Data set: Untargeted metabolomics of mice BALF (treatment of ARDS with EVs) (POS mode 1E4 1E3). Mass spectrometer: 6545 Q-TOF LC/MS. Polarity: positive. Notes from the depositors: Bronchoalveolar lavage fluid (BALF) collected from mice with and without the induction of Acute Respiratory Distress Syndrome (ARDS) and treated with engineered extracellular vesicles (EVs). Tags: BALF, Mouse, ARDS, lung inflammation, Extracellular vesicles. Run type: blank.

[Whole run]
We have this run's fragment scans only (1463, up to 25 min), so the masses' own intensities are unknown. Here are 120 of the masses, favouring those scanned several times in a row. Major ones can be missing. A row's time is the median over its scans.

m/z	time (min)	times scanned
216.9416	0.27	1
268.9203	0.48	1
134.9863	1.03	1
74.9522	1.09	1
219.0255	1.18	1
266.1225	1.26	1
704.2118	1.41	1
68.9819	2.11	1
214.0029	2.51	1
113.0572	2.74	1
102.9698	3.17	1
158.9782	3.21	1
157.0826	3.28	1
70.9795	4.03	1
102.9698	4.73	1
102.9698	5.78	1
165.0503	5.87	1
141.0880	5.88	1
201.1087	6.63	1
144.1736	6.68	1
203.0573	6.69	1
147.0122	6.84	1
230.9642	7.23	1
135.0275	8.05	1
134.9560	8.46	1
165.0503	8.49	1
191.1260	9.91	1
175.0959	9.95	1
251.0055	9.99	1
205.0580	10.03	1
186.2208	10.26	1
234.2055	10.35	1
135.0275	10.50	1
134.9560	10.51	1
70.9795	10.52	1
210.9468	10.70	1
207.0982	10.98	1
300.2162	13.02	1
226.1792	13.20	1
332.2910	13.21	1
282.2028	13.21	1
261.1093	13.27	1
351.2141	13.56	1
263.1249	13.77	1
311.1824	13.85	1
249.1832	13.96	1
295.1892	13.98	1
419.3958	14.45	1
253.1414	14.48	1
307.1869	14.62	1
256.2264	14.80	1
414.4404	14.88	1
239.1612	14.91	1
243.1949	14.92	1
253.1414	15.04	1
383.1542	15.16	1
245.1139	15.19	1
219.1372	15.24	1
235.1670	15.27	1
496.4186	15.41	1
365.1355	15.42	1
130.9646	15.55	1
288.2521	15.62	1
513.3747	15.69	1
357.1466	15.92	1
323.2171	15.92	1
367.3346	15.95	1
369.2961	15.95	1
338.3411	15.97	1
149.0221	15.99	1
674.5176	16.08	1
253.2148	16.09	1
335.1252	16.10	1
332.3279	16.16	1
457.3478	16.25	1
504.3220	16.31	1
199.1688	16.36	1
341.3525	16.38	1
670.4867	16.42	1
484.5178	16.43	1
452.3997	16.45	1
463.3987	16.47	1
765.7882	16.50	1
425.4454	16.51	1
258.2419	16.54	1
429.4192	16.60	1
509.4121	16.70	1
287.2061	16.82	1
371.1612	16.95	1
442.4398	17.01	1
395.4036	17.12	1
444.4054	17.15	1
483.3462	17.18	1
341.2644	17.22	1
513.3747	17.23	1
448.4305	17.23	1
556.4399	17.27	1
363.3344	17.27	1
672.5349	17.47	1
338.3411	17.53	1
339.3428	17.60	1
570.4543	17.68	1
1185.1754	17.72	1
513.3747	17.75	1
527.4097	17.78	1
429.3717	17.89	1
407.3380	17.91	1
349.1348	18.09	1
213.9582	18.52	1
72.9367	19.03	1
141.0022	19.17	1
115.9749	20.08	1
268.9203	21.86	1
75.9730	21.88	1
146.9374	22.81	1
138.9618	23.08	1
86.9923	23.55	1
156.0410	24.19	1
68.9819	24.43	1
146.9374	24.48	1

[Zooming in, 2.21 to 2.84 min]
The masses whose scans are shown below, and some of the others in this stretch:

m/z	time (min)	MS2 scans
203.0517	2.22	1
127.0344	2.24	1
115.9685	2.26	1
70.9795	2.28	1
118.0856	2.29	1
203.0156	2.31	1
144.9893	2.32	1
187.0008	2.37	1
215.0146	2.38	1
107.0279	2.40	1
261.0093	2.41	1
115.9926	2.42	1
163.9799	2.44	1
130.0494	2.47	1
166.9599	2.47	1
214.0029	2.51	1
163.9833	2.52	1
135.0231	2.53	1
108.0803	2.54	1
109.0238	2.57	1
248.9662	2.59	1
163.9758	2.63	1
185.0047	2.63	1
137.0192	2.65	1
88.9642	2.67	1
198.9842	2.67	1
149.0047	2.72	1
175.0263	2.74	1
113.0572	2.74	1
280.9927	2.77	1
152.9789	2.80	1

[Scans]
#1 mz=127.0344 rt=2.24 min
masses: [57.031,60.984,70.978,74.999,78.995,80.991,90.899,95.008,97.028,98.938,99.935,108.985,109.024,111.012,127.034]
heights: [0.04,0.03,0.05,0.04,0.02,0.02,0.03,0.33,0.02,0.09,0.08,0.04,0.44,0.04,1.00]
Reads as magnesium adduct ion (MgC3H7N2O2+). This scan alone may not settle the call. Estimated probability 0.68.

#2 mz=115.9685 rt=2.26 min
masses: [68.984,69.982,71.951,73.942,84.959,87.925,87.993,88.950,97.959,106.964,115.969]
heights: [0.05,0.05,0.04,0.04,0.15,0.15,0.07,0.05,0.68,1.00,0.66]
Reads as inorganic or metal-containing ion. Estimated probability 0.80.

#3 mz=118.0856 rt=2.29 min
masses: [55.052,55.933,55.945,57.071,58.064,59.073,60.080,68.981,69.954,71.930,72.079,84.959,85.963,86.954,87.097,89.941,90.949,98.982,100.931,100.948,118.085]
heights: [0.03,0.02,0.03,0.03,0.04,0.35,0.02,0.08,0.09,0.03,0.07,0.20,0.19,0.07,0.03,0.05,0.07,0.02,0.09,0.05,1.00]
Tentative composition C5H12NO2+.

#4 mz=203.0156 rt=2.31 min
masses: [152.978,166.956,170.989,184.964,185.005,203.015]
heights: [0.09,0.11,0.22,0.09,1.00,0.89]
Likely formula C5H8O7 ([M+Na]+, ion C5H8NaO7+). Estimated probability 0.96.
Peak formulas, by exact mass:
  203.015 C5H8NaO7+ (precursor)
  185.005 C5H6NaO6+ (H2O lost)
  170.989 C4H4NaO6+ (CH4O lost)
Ranked candidates for C5H8O7 [M+Na]+:
  COC(O)(C(=O)O)C(O)C(=O)O (in silico): 0.13
  COC(=O)C(O)C(O)(O)C(=O)O (in silico): 0.06
  something else: 0.81

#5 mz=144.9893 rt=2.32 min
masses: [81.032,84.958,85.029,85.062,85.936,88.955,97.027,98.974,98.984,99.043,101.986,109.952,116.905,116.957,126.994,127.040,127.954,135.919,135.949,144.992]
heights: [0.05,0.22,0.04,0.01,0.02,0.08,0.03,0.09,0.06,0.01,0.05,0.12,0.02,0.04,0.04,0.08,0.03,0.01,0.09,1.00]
Neutral losses: C2H4 to 116.957, H2O + NH3 to 109.952, CH2O2 to 98.984.

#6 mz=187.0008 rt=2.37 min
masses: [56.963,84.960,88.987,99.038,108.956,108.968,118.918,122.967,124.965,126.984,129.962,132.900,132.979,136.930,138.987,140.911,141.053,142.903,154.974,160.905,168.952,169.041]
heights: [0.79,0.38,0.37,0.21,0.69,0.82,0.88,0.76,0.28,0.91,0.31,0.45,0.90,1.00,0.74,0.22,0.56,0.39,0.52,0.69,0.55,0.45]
Tentative composition C3H8O7P+. Much of the strong signal is not assigned to this ion.

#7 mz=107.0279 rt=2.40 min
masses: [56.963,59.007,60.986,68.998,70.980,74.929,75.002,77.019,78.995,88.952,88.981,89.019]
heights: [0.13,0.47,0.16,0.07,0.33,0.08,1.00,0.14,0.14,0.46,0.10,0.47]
Neutral losses: C2H4 to 78.995, CH4O to 75.002, C2H6O to 60.986.

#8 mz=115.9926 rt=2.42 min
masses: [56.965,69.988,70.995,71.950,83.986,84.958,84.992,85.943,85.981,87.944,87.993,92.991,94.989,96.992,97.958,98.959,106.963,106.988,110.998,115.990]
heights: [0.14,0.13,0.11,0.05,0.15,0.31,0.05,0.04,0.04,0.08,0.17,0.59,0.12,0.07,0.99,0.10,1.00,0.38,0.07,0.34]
Reads as inorganic or metal-containing ion. Estimated probability 0.80.

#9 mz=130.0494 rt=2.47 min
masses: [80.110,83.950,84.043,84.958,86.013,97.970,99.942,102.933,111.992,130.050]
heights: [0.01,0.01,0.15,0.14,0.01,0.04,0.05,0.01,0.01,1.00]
Likely formula C5H7NO3 ([M+H]+, ion C5H8NO3+).

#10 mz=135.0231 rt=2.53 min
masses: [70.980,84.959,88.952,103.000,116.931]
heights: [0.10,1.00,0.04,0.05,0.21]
Reads as inorganic or metal-containing ion. Estimated probability 0.80.

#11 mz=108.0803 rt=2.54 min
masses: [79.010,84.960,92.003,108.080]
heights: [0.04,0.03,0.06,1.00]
Tentative composition C7H10N+.

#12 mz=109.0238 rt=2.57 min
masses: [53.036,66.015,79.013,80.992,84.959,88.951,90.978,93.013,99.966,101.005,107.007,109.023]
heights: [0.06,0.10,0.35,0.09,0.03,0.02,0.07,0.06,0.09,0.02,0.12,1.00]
Neutral losses: C2H4 to 80.992, CH2O to 79.013.

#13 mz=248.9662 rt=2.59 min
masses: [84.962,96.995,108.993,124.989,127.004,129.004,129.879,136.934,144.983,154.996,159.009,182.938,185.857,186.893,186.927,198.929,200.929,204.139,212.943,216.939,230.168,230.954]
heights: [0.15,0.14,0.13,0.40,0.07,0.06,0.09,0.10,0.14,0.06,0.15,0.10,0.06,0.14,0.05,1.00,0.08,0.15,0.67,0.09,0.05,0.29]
Neutral losses: H2O to 230.954, 2 H2O to 212.943.

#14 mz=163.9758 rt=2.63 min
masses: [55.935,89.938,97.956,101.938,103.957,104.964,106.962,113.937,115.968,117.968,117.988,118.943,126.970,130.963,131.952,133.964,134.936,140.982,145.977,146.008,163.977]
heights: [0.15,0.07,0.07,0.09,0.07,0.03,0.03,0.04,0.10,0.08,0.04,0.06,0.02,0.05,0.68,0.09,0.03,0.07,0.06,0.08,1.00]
Reads as inorganic or metal-containing ion. Estimated probability 0.80.

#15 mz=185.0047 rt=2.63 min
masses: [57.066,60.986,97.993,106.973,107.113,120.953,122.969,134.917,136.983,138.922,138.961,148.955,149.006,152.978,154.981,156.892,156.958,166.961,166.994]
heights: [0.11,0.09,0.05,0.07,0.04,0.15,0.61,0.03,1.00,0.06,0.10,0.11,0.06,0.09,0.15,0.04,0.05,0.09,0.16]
Reads as inorganic or metal-containing ion. Estimated probability 0.80.

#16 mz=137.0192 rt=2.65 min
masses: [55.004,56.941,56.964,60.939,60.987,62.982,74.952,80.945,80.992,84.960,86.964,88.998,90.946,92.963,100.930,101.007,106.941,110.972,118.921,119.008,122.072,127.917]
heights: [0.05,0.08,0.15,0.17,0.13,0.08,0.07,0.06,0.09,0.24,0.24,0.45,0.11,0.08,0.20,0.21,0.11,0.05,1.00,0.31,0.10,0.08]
Reads as inorganic or metal-containing ion. Estimated probability 0.80.

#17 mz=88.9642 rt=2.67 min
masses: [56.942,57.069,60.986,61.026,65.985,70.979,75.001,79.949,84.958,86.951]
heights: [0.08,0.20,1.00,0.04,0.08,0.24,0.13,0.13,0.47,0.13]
Reads as inorganic or metal-containing ion. Estimated probability 0.80.

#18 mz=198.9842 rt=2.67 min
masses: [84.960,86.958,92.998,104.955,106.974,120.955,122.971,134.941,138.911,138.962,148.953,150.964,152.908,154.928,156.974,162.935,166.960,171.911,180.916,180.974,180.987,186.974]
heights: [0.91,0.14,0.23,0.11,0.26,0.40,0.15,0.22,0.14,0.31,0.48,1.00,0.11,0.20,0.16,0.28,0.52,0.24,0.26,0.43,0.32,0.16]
Reads as inorganic or metal-containing ion. Estimated probability 0.80.

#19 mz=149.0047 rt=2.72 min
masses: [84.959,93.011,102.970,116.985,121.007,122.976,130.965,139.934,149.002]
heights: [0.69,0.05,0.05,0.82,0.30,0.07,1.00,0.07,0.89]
Reads as inorganic or metal-containing ion. Estimated probability 0.80.

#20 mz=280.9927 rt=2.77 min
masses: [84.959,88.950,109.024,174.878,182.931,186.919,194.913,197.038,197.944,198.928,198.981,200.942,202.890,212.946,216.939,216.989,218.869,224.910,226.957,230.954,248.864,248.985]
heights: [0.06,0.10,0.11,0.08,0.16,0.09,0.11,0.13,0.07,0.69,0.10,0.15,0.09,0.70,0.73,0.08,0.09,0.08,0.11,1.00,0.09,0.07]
Reads as inorganic or metal-containing ion. Estimated probability 0.80.

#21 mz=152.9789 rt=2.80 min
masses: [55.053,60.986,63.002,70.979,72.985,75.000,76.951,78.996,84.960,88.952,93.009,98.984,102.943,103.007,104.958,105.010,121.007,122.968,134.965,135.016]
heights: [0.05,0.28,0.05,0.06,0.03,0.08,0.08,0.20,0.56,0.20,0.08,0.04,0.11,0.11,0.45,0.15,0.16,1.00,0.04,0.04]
Reads as inorganic or metal-containing ion. Estimated probability 0.80.

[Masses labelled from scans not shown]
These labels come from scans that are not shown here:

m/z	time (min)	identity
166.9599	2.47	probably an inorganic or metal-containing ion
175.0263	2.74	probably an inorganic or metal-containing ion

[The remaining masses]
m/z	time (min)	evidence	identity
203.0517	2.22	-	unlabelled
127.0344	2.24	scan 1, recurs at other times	probably a magnesium adduct ion (perhaps background, or a peak's tail)
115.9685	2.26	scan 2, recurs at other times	probably an inorganic or metal-containing ion (perhaps background, or a peak's tail)
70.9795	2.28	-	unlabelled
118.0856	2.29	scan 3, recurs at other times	tentatively C5H12NO2+ (perhaps background, or a peak's tail)
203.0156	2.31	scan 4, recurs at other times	probably C5H8O7 [M+Na]+ (perhaps background, or a peak's tail)
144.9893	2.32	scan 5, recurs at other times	unlabelled (perhaps background, or a peak's tail)
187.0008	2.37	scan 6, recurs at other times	tentatively C3H8O7P+ (the spectrum may be mixed) (perhaps background, or a peak's tail)
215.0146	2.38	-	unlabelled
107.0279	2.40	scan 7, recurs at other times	unlabelled (perhaps background, or a peak's tail)
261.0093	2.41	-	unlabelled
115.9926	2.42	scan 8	probably an inorganic or metal-containing ion
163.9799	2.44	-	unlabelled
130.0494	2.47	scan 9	probably C5H7NO3 [M+H]+
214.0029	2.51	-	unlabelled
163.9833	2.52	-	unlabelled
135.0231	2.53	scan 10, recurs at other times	probably an inorganic or metal-containing ion (perhaps background, or a peak's tail)
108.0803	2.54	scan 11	tentatively C7H10N+
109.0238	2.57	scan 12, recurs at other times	unlabelled (perhaps background, or a peak's tail)
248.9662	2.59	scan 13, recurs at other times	unlabelled (perhaps background, or a peak's tail)
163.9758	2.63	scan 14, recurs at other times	probably an inorganic or metal-containing ion (perhaps background, or a peak's tail)
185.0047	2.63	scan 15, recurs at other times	probably an inorganic or metal-containing ion (perhaps background, or a peak's tail)
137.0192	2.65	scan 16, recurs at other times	probably an inorganic or metal-containing ion (perhaps background, or a peak's tail)
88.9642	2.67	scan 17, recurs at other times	probably an inorganic or metal-containing ion (perhaps background, or a peak's tail)
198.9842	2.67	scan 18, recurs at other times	probably an inorganic or metal-containing ion (perhaps background, or a peak's tail)
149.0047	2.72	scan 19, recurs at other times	probably an inorganic or metal-containing ion (perhaps background, or a peak's tail)
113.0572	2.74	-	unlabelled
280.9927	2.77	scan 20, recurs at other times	probably an inorganic or metal-containing ion (perhaps background, or a peak's tail)
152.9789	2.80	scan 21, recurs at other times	probably an inorganic or metal-containing ion (perhaps background, or a peak's tail)